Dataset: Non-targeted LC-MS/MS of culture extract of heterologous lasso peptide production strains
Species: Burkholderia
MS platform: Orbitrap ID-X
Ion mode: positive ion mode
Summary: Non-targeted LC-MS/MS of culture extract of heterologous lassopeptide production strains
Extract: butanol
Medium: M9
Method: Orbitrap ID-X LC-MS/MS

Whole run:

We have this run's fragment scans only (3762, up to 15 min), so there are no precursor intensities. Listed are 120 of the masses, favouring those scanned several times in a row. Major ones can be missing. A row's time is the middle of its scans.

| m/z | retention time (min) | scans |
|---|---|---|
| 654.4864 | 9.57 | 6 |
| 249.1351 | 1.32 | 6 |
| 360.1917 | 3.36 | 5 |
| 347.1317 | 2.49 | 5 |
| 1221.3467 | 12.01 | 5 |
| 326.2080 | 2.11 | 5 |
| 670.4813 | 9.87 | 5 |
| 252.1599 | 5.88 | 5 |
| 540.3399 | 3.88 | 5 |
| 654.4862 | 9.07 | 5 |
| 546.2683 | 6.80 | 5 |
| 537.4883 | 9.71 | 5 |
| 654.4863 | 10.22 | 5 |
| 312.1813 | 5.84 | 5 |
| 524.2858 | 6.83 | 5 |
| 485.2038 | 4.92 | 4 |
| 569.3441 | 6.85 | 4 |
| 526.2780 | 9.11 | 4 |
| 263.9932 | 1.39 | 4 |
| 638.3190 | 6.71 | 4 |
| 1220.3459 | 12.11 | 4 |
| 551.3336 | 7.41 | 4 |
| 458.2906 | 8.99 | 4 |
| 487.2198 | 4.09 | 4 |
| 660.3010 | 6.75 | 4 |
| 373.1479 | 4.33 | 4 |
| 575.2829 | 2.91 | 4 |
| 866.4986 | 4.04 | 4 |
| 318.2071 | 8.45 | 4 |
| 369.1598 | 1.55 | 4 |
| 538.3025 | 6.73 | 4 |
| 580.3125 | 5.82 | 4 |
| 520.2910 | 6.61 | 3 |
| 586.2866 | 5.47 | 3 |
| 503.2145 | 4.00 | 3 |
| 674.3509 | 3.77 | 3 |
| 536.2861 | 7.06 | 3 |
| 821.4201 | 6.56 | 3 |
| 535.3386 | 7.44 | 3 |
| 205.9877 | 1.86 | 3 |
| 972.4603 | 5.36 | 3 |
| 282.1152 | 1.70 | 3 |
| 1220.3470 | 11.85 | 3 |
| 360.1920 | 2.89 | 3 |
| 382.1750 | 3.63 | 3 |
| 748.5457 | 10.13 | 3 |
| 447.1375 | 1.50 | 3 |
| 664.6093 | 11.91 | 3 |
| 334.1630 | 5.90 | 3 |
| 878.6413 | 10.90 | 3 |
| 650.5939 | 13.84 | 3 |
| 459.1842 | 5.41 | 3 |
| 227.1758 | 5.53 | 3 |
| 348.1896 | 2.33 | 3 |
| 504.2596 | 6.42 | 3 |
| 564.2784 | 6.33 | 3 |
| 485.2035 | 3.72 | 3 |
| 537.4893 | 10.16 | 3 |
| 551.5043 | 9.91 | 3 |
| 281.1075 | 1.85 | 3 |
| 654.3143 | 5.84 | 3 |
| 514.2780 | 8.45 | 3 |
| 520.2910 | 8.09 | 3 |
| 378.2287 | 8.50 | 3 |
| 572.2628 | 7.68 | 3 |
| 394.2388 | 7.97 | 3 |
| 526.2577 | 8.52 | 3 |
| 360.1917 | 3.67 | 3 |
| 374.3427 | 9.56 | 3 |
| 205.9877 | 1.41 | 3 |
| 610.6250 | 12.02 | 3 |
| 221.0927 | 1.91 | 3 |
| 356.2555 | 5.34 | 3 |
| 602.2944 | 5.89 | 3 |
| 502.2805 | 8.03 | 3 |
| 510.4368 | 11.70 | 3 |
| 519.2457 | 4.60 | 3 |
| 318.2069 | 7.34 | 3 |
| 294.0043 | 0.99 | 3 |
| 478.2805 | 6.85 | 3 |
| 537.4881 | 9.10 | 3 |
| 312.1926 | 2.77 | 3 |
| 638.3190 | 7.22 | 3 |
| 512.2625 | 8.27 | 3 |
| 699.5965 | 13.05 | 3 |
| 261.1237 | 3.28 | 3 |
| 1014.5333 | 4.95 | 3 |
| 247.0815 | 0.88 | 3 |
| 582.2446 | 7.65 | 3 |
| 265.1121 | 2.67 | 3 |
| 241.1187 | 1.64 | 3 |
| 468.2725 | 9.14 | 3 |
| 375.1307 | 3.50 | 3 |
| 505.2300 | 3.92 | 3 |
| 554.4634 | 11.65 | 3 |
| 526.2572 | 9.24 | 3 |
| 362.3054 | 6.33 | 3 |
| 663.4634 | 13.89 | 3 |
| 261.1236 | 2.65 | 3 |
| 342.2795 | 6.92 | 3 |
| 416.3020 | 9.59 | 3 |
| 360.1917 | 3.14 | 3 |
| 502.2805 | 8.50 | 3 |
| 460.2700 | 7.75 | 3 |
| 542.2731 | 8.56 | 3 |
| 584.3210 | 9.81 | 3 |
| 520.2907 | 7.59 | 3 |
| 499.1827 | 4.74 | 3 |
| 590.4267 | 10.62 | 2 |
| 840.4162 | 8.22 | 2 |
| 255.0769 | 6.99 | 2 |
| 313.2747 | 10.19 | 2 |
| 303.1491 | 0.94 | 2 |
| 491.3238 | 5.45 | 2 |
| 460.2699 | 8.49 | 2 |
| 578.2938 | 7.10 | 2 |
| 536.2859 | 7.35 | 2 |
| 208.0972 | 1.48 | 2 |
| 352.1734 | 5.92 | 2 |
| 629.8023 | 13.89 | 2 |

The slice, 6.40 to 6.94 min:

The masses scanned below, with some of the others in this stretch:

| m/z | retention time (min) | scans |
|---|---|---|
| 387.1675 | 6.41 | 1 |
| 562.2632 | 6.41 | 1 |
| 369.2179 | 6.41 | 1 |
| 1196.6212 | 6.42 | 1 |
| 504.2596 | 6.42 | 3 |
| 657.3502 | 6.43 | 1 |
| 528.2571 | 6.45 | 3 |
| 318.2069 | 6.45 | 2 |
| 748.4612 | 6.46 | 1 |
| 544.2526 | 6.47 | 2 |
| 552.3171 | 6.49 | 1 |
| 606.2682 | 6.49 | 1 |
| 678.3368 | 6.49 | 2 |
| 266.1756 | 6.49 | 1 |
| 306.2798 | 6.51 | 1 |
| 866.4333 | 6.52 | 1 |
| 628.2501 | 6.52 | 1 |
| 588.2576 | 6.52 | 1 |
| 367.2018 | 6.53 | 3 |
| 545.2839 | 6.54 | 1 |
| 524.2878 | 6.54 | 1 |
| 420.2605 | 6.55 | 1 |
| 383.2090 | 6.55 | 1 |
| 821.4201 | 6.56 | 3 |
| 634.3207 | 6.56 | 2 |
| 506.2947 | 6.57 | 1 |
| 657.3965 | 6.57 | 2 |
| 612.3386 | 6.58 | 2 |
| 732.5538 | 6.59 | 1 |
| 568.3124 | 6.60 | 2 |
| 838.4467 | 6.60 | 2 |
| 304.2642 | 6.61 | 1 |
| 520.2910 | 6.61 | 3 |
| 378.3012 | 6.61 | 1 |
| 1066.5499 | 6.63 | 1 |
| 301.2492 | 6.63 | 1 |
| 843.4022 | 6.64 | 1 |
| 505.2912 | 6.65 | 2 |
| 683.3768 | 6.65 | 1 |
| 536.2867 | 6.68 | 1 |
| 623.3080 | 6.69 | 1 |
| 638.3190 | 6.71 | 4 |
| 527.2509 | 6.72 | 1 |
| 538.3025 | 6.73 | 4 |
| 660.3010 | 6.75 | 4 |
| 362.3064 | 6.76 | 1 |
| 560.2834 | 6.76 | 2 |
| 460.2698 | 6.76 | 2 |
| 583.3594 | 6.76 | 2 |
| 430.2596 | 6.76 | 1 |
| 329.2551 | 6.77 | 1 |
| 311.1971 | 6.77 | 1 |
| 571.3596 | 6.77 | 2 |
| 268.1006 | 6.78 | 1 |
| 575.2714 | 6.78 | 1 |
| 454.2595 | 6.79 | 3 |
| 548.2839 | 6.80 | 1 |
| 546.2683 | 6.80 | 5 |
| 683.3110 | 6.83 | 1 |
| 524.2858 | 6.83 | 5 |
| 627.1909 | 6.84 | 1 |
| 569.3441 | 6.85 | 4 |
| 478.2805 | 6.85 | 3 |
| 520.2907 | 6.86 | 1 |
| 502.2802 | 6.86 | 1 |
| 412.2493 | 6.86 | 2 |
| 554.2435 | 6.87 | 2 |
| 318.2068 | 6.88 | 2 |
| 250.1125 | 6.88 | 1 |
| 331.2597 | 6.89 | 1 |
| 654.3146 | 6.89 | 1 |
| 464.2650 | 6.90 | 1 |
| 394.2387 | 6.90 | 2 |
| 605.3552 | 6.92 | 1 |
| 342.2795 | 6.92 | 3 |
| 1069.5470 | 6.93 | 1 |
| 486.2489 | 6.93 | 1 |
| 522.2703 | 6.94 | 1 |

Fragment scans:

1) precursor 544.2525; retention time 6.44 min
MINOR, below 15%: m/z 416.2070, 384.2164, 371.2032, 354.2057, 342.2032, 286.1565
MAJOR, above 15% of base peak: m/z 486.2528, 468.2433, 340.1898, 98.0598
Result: Likely formula C27H39NO9 ([M+Na]+, ion C27H39NNaO9+).

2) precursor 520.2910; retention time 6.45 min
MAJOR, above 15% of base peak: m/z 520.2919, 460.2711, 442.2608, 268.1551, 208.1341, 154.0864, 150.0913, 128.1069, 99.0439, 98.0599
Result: Likely formula C28H41NO8 ([M+H]+, ion C28H42NO8+). Estimated probability 0.85.
Peaks: 98.0599 C5H8NO+ | 99.0439 C5H7O2+ | 128.1069 C7H14NO+ | 150.0913 C9H12NO+ | 154.0864 C8H12NO2+ | 208.1341 C12H18NO2+ | 268.1551 C14H22NO4+ | 460.2711 C26H38NO6+ loss of C2H4O2 | 520.2919 precursor
Possible structures (probability): Thailanstatin D, CC(=O)OC(C)C=CC(=O)NC1CC(C)C(CC=C(C)C=CC2CC3(CO3)CC(CC(=O)O)O2)OC1C as [M+H]+ (20%) | CC(=O)OC(C)C=CC(=O)NC1CC(C)C(CC=C(C)C=CC2OC(CC(=O)O)CC(CO)C2O)OC1C as [M+H-H2O]+ (4%) | CC(=O)OC(C)C=CC(=O)NC1CC(C)C(CC=C(C)C=CC2OC(CC=O)CC3(CO3)C2O)OC1C as [M+H]+ (4%) | other (72%)

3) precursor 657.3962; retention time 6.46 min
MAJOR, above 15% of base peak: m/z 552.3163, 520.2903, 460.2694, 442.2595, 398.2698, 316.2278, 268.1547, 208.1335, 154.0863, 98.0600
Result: Low-mass fragments fit 154.0863 C8H12NO2+, 98.0600 C5H8NO+.

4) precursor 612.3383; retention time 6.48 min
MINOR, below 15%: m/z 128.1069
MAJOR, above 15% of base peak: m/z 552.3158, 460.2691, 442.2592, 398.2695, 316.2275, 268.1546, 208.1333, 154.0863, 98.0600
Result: Ion formula C31H50NO11+; adduct and structure open. Estimated probability 0.99.
Peaks: 98.0600 C5H8NO+ | 128.1069 C7H14NO+ | 154.0863 C8H12NO2+ | 208.1333 C12H18NO2+ | 268.1546 C14H22NO4+ | 316.2275 C20H30NO2+ | 398.2695 C25H36NO3+ | 460.2691 C26H38NO6+ | 552.3158 C29H46NO9+ loss of C2H4O2

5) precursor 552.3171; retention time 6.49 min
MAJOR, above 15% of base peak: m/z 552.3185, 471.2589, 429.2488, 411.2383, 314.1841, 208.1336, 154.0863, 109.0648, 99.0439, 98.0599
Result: Tentative composition C29H46NO9+. Estimated probability 0.54.
Peaks: 98.0599 C5H8NO+ | 99.0439 C5H7O2+ | 109.0648 C7H9O+ | 154.0863 C8H12NO2+ | 208.1336 C12H18NO2+ | 411.2383 C22H35O7+ | 429.2488 C22H37O8+ | 471.2589 C24H39O9+ loss of C5H7N | 552.3185 precursor

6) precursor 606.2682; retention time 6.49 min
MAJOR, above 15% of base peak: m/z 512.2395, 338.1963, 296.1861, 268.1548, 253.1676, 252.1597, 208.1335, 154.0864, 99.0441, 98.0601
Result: Likely formula C29H45NO10 ([M+K]+, ion C29H45KNO10+). This ion alone may not settle the call. Estimated probability 0.78.
Peaks: 98.0601 C5H8NO+ | 99.0441 C5H7O2+ | 154.0864 C8H12NO2+ | 208.1335 C12H18NO2+ | 252.1597 C14H22NO3+ | 253.1676 C14H23NO3+• | 268.1548 C14H22NO4+ | 296.1861 C16H26NO4+ | 338.1963 C18H28NO5+ | 512.2395 C27H39KNO6+ loss of C2H6O4

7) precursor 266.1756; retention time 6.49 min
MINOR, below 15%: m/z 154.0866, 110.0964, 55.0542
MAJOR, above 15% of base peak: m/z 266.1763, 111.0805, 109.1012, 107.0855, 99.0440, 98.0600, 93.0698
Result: Ion formula C15H24NO3+; adduct and structure open. Estimated probability 1.00.
Peaks: 55.0542 C4H7+ | 93.0698 C7H9+ | 98.0600 C5H8NO+ | 99.0440 C5H7O2+ | 107.0855 C8H11+ | 109.1012 C8H13+ | 110.0964 C7H12N+ | 111.0805 C7H11O+ | 154.0866 C8H12NO2+ | 266.1763 precursor

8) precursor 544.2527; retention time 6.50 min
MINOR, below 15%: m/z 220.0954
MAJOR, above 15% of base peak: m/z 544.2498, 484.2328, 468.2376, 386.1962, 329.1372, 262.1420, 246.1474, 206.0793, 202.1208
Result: Tentative composition C27H39NNaO9+. Estimated probability 0.53.
Peaks: 202.1208 C11H17NNaO+ | 206.0793 C9H13NNaO3+ | 220.0954 C10H15NNaO3+ | 246.1474 C13H21NNaO2+ | 262.1420 C13H21NNaO3+ | 386.1962 C22H28NO5+ | 468.2376 C27H34NO6+ | 484.2328 C27H34NO7+ | 544.2498 precursor

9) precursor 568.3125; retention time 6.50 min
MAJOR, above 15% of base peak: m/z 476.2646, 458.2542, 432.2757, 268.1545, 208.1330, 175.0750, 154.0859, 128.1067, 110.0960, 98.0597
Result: Likely formula C29H45NO10 ([M+H]+, ion C29H46NO10+). Estimated probability 0.83.
Peaks: 98.0597 C5H8NO+ | 110.0960 C7H12N+ | 128.1067 C7H14NO+ | 154.0859 C8H12NO2+ | 175.0750 C11H11O2+ | 208.1330 C12H18NO2+ | 268.1545 C14H22NO4+ | 432.2757 C25H38NO5+ | 458.2542 C26H36NO6+ | 476.2646 C26H38NO7+ loss of C3H8O3

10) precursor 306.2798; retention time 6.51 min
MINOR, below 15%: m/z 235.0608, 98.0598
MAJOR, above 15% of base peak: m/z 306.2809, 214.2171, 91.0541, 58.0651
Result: Likely formula C20H36NO ([M]+, ion C20H36NO+). Estimated probability 0.84. Likely class: Benzene and substituted derivatives.
Peaks: 58.0651 C3H8N+ | 91.0541 C7H7+ | 214.2171 C13H28NO+ loss of C7H8 | 306.2809 precursor
Possible structures for C20H36NO [M]+ (probability): CCCCCCCCCCCC[N+](C)(O)Cc1ccccc1 (in silico) (7%) | C[N+](C)(CCCCCCCCCCCO)Cc1ccccc1 (in silico) (6%) | other (87%)

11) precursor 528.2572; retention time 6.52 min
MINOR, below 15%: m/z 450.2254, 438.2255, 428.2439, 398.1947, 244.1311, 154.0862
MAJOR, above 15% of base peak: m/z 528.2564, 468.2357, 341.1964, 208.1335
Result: Likely formula C27H39NO8 ([M+Na]+, ion C27H39NNaO8+). Estimated probability 1.00.
Peaks: 154.0862 C8H12NO2+ | 208.1335 C12H18NO2+ | 244.1311 C13H19NNaO2+ | 341.1964 C18H29O6+ | 428.2439 C25H34NO5+ | 438.2255 C24H33NNaO5+ loss of C3H6O3 | 450.2254 C25H33NNaO5+ loss of C2H6O3 | 468.2357 C25H35NNaO6+ loss of C2H4O2 | 528.2564 precursor

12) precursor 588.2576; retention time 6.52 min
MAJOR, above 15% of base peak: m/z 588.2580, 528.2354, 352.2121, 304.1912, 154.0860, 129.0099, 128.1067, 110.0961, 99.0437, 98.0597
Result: Ion formula C28H43ClNO10+; adduct and structure open. Estimated probability 0.91.
Peaks: 98.0597 C5H8NO+ | 99.0437 C5H7O2+ | 110.0961 C7H12N+ | 128.1067 C7H14NO+ | 129.0099 C6H6ClO+ | 154.0860 C8H12NO2+ | 304.1912 C18H26NO3+ | 352.2121 C19H30NO5+ | 528.2354 C26H39ClNO8+ loss of C2H4O2 | 588.2580 precursor

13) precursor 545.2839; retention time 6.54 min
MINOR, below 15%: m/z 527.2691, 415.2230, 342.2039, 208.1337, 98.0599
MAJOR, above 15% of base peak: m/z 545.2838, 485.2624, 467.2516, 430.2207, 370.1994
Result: Ion formula C27H42N2NaO8+; adduct and structure open. This ion alone may not settle the call. Estimated probability 0.93.
Peaks: 98.0599 C5H8NO+ | 208.1337 C12H18NO2+ | 342.2039 C19H29NNaO3+ | 370.1994 C20H29NNaO4+ | 430.2207 C22H33NNaO6+ | 467.2516 C25H36N2NaO5+ loss of C2H6O3 | 485.2624 C25H38N2NaO6+ loss of C2H4O2 | 545.2838 precursor

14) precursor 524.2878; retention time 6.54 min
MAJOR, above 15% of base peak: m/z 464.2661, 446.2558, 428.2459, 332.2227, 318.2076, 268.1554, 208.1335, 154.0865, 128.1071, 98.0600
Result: Likely formula C27H41NO9 ([M+H]+, ion C27H42NO9+). Estimated probability 0.89.
Peaks: 98.0600 C5H8NO+ | 128.1071 C7H14NO+ | 154.0865 C8H12NO2+ | 208.1335 C12H18NO2+ | 268.1554 C14H22NO4+ | 318.2076 C19H28NO3+ | 332.2227 C20H30NO3+ | 464.2661 C25H38NO7+ loss of C2H4O2
Possible structures (probability): CC(=O)OC(C)C=CC(=O)NC1CC(C)C(CC=C(C)C=CC2OC(C)(O)C(O)C3(CO3)C2O)OC1C as [M+H]+ (18%) | CC(=O)OC(C)C=CC(=O)NC1CC(C)C(CC=C(C)C=CC2OC(C)(O)C(O)C(O)(CO)C2O)OC1C as [M+H-H2O]+ (9%) | other (73%)

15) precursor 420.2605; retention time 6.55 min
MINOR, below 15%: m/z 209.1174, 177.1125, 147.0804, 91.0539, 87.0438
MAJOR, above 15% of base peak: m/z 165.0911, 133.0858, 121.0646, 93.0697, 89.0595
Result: Likely OCCOCCOCCOCCOCCOCCOCCOc1ccccc1 (C20H34O8, [M+NH4]+). Estimated probability 0.78. Likely class: Phenol ethers.
Peaks: 87.0438 C4H7O2+ | 89.0595 C4H9O2+ from *CCOCCO | 93.0697 C7H9+ | 121.0646 C8H9O+ from *CCOc1ccccc1 | 133.0858 C6H13O3+ from *CCOCCOCCO | 147.0804 C10H11O+ | 165.0911 C10H13O2+ from *CCOCCOc1ccccc1 | 177.1125 C8H17O4+ from *CCOCCOCCOCCO | 209.1174 C12H17O3+ from *CCOCCOCCOc1ccccc1
Possible structures for C20H34O8 [M+NH4]+ (probability): OCCOCCOCCOCCOCCOCCOCCOc1ccccc1 (78%) | other (22%)

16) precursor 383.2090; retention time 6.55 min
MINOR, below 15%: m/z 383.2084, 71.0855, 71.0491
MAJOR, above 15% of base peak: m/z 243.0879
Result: Ranked ion formulas (unconfirmed): C21H27N4O3+, score 0.67. The first would be C21H26N4O3 as [M+H]+. Under C21H27N4O3+: fragment formulas: 243.0879 C12H11N4O2+, 71.0855 C5H11+, 71.0491 C4H7O+.

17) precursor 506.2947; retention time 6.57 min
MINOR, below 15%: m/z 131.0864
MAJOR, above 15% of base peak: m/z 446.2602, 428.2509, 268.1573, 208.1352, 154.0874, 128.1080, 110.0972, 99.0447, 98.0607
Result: Tentative composition C27H41N2O7+. What was isolated is the M+1 isotope of that ion. Estimated probability 0.82.

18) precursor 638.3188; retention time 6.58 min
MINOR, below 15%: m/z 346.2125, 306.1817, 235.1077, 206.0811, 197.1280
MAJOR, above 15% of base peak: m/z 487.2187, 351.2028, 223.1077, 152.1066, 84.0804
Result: Likely formula C33H43N5O8 ([M+H]+, ion C33H44N5O8+). Estimated probability 0.84.
Peaks: 84.0804 C5H10N+ | 152.1066 C9H14NO+ | 197.1280 C10H17N2O2+ | 206.0811 C11H12NO3+ | 223.1077 C11H15N2O3+ | 235.1077 C12H15N2O3+ | 306.1817 C16H24N3O3+ | 346.2125 C19H28N3O3+ | 351.2028 C17H27N4O4+ | 487.2187 C24H31N4O7+

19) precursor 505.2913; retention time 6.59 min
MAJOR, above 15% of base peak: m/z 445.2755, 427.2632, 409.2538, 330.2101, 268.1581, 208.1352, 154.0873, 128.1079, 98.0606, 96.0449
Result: Tentative composition C27H41N2O7+. A better scan would help confirm this.

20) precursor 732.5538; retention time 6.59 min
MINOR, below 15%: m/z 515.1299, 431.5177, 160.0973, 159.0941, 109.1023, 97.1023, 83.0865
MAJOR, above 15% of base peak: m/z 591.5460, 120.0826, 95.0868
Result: Probably PA 37:2, C40H75O8P, as [M+NH4]+. Estimated probability 0.79.
Peaks: 83.0865 C6H11+ | 591.5460 C35H76O4P+

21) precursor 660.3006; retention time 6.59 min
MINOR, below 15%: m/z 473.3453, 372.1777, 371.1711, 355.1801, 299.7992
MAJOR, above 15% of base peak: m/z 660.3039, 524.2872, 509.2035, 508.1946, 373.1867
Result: Comes out with scan 18, and the two masses fit one molecule, C33H43N5O8, as [M+H]+ there and [M+Na]+ here. That would make the ion C33H43N5NaO8+.
Peaks: 355.1801 C24H23N2O+ | 508.1946 C26H31NNaO8+ | 660.3039 precursor

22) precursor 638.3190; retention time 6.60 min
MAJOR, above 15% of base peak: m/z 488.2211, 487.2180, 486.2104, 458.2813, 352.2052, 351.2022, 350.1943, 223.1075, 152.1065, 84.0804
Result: Likely formula C33H43N5O8 ([M+H]+, ion C33H44N5O8+). A better scan would help confirm this. Estimated probability 0.78.
Peaks: 84.0804 C5H10N+ | 152.1065 C9H14NO+ | 223.1075 C11H15N2O3+ | 352.2052 C26H26N+ | 458.2813 C29H36N3O2+ | 487.2180 C24H31N4O7+

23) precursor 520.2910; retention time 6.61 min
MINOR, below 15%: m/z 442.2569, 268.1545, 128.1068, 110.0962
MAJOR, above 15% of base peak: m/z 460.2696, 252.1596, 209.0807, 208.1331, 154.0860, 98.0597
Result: Likely formula C28H41NO8 ([M+H]+, ion C28H42NO8+). Estimated probability 0.86.
Peaks: 98.0597 C5H8NO+ | 110.0962 C7H12N+ | 128.1068 C7H14NO+ | 154.0860 C8H12NO2+ | 208.1331 C12H18NO2+ | 209.0807 C11H13O4+ | 252.1596 C14H22NO3+ | 268.1545 C14H22NO4+ | 442.2569 C23H38O8+• | 460.2696 C26H38NO6+ loss of C2H4O2
Possible structures (probability): Thailanstatin D, CC(=O)OC(C)C=CC(=O)NC1CC(C)C(CC=C(C)C=CC2CC3(CO3)CC(CC(=O)O)O2)OC1C as [M+H]+ (20%) | CC(=O)OC(C)C=CC(=O)NC1CC(C)C(CC=C(C)C=CC2OC(CC(=O)O)CC(CO)C2O)OC1C as [M+H-H2O]+ (4%) | CC(=O)OC(C)C=CC(=O)NC1CC(C)C(CC=C(C)C=CC2OC(CC=O)CC3(CO3)C2O)OC1C as [M+H]+ (4%) | other (72%)

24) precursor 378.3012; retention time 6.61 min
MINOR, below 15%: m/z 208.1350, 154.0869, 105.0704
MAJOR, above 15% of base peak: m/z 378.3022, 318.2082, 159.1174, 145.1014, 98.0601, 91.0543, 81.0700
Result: Tentative composition C23H40NO3+. Estimated probability 0.64.
Peaks: 81.0700 C6H9+ | 91.0543 C7H7+ | 98.0601 C5H8NO+ | 105.0704 C8H9+ | 145.1014 C11H13+ | 154.0869 C8H12NO2+ | 159.1174 C12H15+ | 378.3022 precursor

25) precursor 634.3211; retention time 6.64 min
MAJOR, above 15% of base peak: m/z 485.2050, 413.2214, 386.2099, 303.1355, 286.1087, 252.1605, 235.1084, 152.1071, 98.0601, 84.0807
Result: Likely formula C31H49NO11 ([M+Na]+, ion C31H49NNaO11+). A better scan would help confirm this. Estimated probability 0.87.
Peaks: 84.0807 C5H10N+ | 98.0601 C5H8NO+ | 152.1071 C9H14NO+ | 235.1084 C15H16NaO+ | 386.2099 C23H30O5+•

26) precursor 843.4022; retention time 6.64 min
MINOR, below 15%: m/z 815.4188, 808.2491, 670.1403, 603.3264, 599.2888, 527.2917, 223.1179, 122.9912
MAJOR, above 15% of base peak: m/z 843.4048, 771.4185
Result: Likely formula C41H56N8O10 ([M+Na]+, ion C41H56N8NaO10+). This ion alone may not settle the call. Estimated probability 0.87.
Peaks: 223.1179 C9H19O6+ | 843.4048 precursor

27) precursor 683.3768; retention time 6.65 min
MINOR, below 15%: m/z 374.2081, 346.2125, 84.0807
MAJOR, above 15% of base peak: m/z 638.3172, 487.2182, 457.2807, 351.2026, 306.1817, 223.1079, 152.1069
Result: Losses from the precursor: C2H7N to 638.3172. Low-mass fragments fit 152.1069 C9H14NO+, 84.0807 C5H10N+.

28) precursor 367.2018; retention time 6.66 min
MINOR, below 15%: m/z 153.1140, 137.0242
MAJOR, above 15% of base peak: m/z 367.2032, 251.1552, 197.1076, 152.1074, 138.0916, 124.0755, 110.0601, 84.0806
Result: Likely formula C22H26N2O3 ([M+H]+, ion C22H27N2O3+). Estimated probability 0.70.
Peaks: 84.0806 C5H10N+ | 110.0601 C6H8NO+ | 124.0755 C7H10NO+ | 137.0242 C7H5O3+ | 138.0916 C8H12NO+ | 152.1074 C9H14NO+ | 197.1076 C13H13N2+ | 251.1552 C17H19N2+ | 367.2032 precursor

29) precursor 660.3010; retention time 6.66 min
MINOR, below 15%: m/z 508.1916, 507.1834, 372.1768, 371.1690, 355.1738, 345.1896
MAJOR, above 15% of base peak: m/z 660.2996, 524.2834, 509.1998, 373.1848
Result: Comes out with scan 18, and together they fit one molecule, C33H43N5O8, as [M+H]+ there and [M+Na]+ here. That would make the ion C33H43N5NaO8+.
Peaks: 508.1916 C24H29N4NaO7+• | 509.1998 C24H30N4NaO7+ | 524.2834 C26H39N5NaO5+ | 660.2996 precursor

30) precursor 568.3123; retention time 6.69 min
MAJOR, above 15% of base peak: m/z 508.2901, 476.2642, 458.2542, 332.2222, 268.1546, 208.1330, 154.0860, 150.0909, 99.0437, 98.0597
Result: Ion formula C29H46NO10+; adduct and structure open. Estimated probability 1.00.
Peaks: 98.0597 C5H8NO+ | 99.0437 C5H7O2+ | 150.0909 C9H12NO+ | 154.0860 C8H12NO2+ | 208.1330 C12H18NO2+ | 268.1546 C14H22NO4+ | 332.2222 C20H30NO3+ | 458.2542 C26H36NO6+ | 476.2642 C26H38NO7+ loss of C3H8O3 | 508.2901 C27H42NO8+ loss of C2H4O2

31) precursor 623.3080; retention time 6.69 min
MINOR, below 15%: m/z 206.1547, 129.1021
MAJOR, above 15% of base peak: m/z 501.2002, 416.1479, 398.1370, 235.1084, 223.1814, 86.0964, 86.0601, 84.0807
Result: Low-mass fragments fit 129.1021 C6H13N2O+, 86.0964 C5H12N+, 86.0601 C4H8NO+, 84.0807 C5H10N+. Possible markers: 86.0964 (leucine or isoleucine immonium), 84.0807 (lysine or pipecolate immonium).

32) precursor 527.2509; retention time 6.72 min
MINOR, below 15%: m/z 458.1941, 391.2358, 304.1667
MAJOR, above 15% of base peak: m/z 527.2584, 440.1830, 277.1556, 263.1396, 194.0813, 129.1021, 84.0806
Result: Tentative composition C27H35N4O7+. Estimated probability 0.58.
Peaks: 84.0806 C5H10N+ | 129.1021 C6H13N2O+ | 194.0813 C10H12NO3+ | 263.1396 C14H19N2O3+ | 277.1556 C15H21N2O3+ | 458.1941 C26H26N4O4+•

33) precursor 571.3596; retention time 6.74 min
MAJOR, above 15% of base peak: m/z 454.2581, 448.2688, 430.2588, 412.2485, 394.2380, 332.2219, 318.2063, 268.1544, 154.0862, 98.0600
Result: Low-mass fragments fit 154.0862 C8H12NO2+, 98.0600 C5H8NO+.

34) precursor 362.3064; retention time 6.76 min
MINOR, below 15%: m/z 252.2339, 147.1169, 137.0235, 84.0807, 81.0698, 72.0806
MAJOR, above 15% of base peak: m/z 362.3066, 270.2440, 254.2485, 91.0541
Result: Likely C[N+](C)(CCCCCCCCCCCCCC(=O)O)Cc1ccccc1 or a close isomer (C23H40NO2, [M]+). Estimated probability 0.79.
Peaks: 84.0807 C5H10N+ | 91.0541 C7H7+ | 254.2485 C16H32NO+ | 362.3066 precursor

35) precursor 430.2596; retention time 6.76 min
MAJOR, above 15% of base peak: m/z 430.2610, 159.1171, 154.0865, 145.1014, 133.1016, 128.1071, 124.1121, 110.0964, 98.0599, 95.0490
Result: Ion formula C25H36NO5+; adduct and structure open. Estimated probability 1.00.
Peaks: 95.0490 C6H7O+ | 98.0599 C5H8NO+ | 110.0964 C7H12N+ | 124.1121 C8H14N+ | 128.1071 C7H14NO+ | 133.1016 C10H13+ | 145.1014 C11H13+ | 154.0865 C8H12NO2+ | 159.1171 C12H15+ | 430.2610 precursor

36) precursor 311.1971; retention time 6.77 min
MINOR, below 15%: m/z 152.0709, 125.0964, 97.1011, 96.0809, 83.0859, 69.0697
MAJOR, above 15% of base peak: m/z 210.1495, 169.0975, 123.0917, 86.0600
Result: Tentative composition C16H27N2O4+. Estimated probability 0.82. Likely class: Carboxylic acids and derivatives.
Peaks: 69.0697 C5H9+ | 83.0859 C6H11+ | 86.0600 C4H8NO+ | 96.0809 C6H10N+ | 97.1011 C7H13+ | 123.0917 C7H11N2+ | 152.0709 C8H10NO2+ | 169.0975 C8H13N2O2+ | 210.1495 C12H20NO2+

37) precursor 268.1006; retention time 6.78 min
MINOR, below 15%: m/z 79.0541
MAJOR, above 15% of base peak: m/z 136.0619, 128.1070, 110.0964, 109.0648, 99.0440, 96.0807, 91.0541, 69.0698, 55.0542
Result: Likely formula C13H17NO3S ([M+H]+, ion C13H18NO3S+). Estimated probability 0.93. Likely class: Benzene and substituted derivatives.
Peaks: 55.0542 C4H7+ | 69.0698 C5H9+ | 79.0541 C6H7+ | 91.0541 C7H7+ | 96.0807 C6H10N+ | 99.0440 C5H7O2+ | 109.0648 C7H9O+ | 110.0964 C7H12N+ | 128.1070 C7H14NO+
Possible structures (probability): 5-cyanopentyl 4-methylbenzenesulfonate, Cc1ccc(S(=O)(=O)OCCCCCC#N)cc1 as [M+H]+ (30%) | (cyclohexylideneamino) 4-methylbenzenesulfonate, Cc1ccc(S(=O)(=O)ON=C2CCCCC2)cc1 as [M+H]+ (7%) | 6-[(4-methylphenyl)sulfonylamino]hexanoic acid, Cc1ccc(S(=O)(=O)NCCCCCC(=O)O)cc1 as [M+H-H2O]+ (3%) | other (60%)

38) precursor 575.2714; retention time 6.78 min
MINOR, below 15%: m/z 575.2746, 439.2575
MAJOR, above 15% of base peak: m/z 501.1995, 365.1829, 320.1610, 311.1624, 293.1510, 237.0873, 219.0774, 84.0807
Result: Low-mass fragments fit 84.0807 C5H10N+. Possible markers: 84.0807 (lysine or pipecolate immonium).

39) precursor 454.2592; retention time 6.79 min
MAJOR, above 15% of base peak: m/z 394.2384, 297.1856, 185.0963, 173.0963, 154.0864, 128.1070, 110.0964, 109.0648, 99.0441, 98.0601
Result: Ion formula C27H36NO5+; adduct and structure open. Estimated probability 0.99.
Peaks: 98.0601 C5H8NO+ | 99.0441 C5H7O2+ | 109.0648 C7H9O+ | 110.0964 C7H12N+ | 128.1070 C7H14NO+ | 154.0864 C8H12NO2+ | 173.0963 C12H13O+ | 185.0963 C13H13O+ | 297.1856 C20H25O2+ | 394.2384 C25H32NO3+ loss of C2H4O2

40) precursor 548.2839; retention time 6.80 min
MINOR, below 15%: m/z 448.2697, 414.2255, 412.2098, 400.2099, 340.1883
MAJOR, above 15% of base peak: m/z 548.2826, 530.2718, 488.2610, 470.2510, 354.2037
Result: Tentatively Spliceostatin H, CC(=O)OC(C)C=CC(=O)NC1CC(C)C(CC=C(C)C=CC2OC(C)(O)CC(O)(CO)C2O)OC1C or a related isomer (C27H43NO9, [M+Na]+). Estimated probability 0.51.
Peaks: 340.1883 C19H27NNaO3+ | 354.2037 C20H29NNaO3+ | 400.2099 C21H31NNaO5+ | 412.2098 C22H31NNaO5+ | 414.2255 C22H33NNaO5+ | 448.2697 C25H38NO6+ | 470.2510 C25H37NNaO6+ loss of C2H6O3 | 488.2610 C25H39NNaO7+ loss of C2H4O2 | 530.2718 C27H41NNaO8+ loss of H2O | 548.2826 precursor
Possible structures for C27H43NO9 [M+Na]+ (probability): Spliceostatin H, CC(=O)OC(C)C=CC(=O)NC1CC(C)C(CC=C(C)C=CC2OC(C)(O)CC(O)(CO)C2O)OC1C (16%) | other (84%)

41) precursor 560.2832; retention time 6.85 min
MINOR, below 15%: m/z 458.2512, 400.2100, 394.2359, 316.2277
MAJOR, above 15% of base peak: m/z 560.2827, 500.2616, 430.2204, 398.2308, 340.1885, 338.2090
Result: Likely formula C28H43NO9 ([M+Na]+, ion C28H43NNaO9+). Estimated probability 0.97.
Peaks: 316.2277 C20H30NO2+ | 338.2090 C20H29NNaO2+ | 340.1885 C19H27NNaO3+ | 394.2359 C23H33NNaO3+ | 398.2308 C22H33NNaO4+ | 400.2100 C21H31NNaO5+ | 430.2204 C22H33NNaO6+ | 458.2512 C24H37NNaO6+ | 500.2616 C26H39NNaO7+ loss of C2H4O2 | 560.2827 precursor
Possible structures for C28H43NO9 [M+Na]+ (probability): CC(=O)OC(C)C=CC(=O)NC1CC(C)C(CC=C(C)C=CC2CC(O)(CO)CC(CC(=O)O)O2)OC1C (in silico) (12%) | CC(=O)OC(C)C=CC(=O)NC1CC(C)C(CC=C(C)C=CC2CC(C)(O)CC(O)(CC(=O)O)O2)OC1C (9%) | COC(=O)CC1CC(O)C(O)C(C=CC(C)=CCC2OC(C)C(NC(=O)C=CC(C)OC(C)=O)CC2C)O1 (3%) | other (76%)

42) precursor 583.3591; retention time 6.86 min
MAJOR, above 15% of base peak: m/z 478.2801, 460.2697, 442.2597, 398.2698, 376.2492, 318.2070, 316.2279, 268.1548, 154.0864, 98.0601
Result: Likely formula C30H47NO9 ([M+NH4]+, ion C30H51N2O9+). Estimated probability 0.82.
Peaks: 98.0601 C5H8NO+ | 154.0864 C8H12NO2+ | 268.1548 C14H22NO4+ | 316.2279 C20H30NO2+ | 318.2070 C19H28NO3+ | 376.2492 C22H34NO4+ | 478.2801 C26H40NO7+

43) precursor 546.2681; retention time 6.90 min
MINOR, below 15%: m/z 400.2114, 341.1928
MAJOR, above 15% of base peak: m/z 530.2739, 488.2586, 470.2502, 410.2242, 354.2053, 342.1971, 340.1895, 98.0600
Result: Likely formula C27H41NO9 ([M+Na]+, ion C27H41NNaO9+). Estimated probability 1.00. Likely class: Fatty Acyls.
Peaks: 98.0600 C5H8NO+ | 341.1928 C16H30NaO6+ | 342.1971 C25H26O+• | 400.2114 C23H30NO5+ | 470.2502 C25H37NNaO6+ loss of C2H4O3

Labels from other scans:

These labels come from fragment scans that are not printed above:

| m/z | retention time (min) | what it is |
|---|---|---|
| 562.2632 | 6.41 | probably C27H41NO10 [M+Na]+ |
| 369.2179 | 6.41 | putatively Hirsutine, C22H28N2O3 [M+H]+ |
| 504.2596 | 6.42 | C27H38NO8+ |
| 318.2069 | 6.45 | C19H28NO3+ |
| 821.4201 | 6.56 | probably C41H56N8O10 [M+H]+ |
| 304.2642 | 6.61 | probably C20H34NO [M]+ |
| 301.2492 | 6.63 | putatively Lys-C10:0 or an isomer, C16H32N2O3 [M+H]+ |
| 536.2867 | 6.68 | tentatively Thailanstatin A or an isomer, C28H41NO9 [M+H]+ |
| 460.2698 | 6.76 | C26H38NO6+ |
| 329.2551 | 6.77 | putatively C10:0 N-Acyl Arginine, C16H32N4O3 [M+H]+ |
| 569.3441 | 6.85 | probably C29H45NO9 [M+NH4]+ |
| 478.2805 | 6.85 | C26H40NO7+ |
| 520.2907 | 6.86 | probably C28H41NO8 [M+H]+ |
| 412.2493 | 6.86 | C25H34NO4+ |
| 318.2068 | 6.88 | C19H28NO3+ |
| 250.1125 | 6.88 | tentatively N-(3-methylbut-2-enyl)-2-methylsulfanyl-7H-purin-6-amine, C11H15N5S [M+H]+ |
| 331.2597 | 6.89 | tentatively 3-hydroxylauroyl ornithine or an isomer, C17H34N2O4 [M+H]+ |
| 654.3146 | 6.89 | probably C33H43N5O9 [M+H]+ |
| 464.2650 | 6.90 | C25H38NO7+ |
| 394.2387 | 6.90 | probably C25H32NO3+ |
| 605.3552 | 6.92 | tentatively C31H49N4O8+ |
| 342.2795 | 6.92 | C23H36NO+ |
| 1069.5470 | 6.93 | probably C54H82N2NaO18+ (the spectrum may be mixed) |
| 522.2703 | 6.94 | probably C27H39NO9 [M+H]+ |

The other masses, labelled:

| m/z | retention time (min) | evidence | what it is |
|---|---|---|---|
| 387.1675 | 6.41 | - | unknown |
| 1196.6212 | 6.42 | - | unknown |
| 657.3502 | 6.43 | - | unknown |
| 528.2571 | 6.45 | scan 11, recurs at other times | probably C27H39NO8 [M+Na]+ (perhaps background, or a peak's tail) |
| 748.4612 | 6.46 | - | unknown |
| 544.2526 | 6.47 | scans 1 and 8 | probably C27H39NO9 [M+Na]+ |
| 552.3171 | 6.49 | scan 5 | tentatively C29H46NO9+ |
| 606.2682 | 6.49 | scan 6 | probably C29H45NO10 [M+K]+ |
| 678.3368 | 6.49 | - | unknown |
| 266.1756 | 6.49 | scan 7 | C15H24NO3+ |
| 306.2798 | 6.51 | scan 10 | probably C20H36NO [M]+ |
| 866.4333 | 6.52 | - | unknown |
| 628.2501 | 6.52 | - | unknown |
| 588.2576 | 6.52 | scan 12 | C28H43ClNO10+ |
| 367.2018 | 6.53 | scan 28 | probably C22H26N2O3 [M+H]+ |
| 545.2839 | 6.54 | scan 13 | probably C27H42N2NaO8+ |
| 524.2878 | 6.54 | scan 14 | probably C27H41NO9 [M+H]+ |
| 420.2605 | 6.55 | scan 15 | likely OCCOCCOCCOCCOCCOCCOCCOc1ccccc1, C20H34O8 [M+NH4]+, usually a lab contaminant |
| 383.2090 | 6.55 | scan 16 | unknown |
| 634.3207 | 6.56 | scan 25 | probably C31H49NO11 [M+Na]+ |
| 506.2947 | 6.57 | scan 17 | perhaps an isotope peak of C27H41N2O7+ |
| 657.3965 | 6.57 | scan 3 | unknown |
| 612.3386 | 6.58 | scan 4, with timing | probably [M+H]+ of the molecule that gives 634.3207 (C31H49NO11) |
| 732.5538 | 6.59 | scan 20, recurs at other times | likely PA 37:2, C40H75O8P [M+NH4]+ (perhaps background, or a peak's tail) |
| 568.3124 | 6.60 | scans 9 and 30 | probably C29H45NO10 [M+H]+ |
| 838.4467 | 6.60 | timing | probably [M+NH4]+ of the molecule that gives 843.4022 (C41H56N8O10) |
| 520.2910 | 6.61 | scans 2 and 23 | probably C28H41NO8 [M+H]+ |
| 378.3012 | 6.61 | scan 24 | tentatively C23H40NO3+ |
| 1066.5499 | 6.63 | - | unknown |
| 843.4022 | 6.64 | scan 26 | probably C41H56N8O10 [M+Na]+ |
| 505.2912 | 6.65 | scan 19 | tentatively C27H41N2O7+ |
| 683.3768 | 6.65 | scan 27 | unknown |
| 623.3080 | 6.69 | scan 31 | unknown |
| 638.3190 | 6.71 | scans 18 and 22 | probably C33H43N5O8 [M+H]+ |
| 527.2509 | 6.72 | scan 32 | tentatively C27H35N4O7+ |
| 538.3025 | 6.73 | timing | probably [M+H]+ of the molecule that gives 560.2834 (C28H43NO9) |
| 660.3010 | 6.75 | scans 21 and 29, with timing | probably [M+Na]+ of the molecule that gives 638.3190 (C33H43N5O8) |
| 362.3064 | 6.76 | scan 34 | likely C[N+](C)(CCCCCCCCCCCCCC(=O)O)Cc1ccccc1 or an isomer, C23H40NO2 [M]+ |
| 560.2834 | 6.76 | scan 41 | probably C28H43NO9 [M+Na]+ |
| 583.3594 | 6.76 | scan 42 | probably C30H47NO9 [M+NH4]+ |
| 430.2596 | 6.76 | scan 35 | C25H36NO5+ |
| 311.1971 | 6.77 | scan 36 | tentatively C16H27N2O4+ |
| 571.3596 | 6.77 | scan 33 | unknown |
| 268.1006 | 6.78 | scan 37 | probably C13H17NO3S [M+H]+ |
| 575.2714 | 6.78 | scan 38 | unknown |
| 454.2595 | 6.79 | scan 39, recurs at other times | C27H36NO5+ (perhaps background, or a peak's tail) |
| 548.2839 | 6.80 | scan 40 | tentatively Spliceostatin H or an isomer, C27H43NO9 [M+Na]+ |
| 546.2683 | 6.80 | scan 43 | probably C27H41NO9 [M+Na]+ |
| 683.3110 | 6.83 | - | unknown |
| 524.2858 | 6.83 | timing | probably [M+H]+ of the molecule that gives 546.2683 (C27H41NO9) |
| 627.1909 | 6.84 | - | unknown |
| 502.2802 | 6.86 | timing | probably [M+H-H2O]+ of the molecule that gives 520.2907 (C28H41NO8) |
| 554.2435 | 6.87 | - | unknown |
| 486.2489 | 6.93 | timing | probably [M+H-2H2O]+ of the molecule that gives 522.2703 (C27H39NO9) |

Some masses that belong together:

- At 6.56 min, 2 masses probably come from one molecule, C31H49NO11: 634.3207 [M+Na]+ and 612.3386 [M+H]+.
- At 6.64 min, 2 masses probably come from one molecule, C41H56N8O10: 843.4022 [M+Na]+ and 838.4467 [M+NH4]+.
- At 6.71 min, 2 masses probably come from one molecule, C33H43N5O8: 638.3190 [M+H]+ and 660.3010 [M+Na]+.
- At 6.76 min, 2 masses probably come from one molecule, C28H43NO9: 560.2834 [M+Na]+ and 538.3025 [M+H]+.
- At 6.80 min, 2 masses probably come from one molecule, C27H41NO9: 546.2683 [M+Na]+ and 524.2858 [M+H]+.
- At 6.86 min, 2 masses probably come from one molecule, C28H41NO8: 520.2907 [M+H]+ and 502.2802 [M+H-H2O]+.
- At 6.94 min, 2 masses probably come from one molecule, C27H39NO9: 522.2703 [M+H]+ and 486.2489 [M+H-2H2O]+.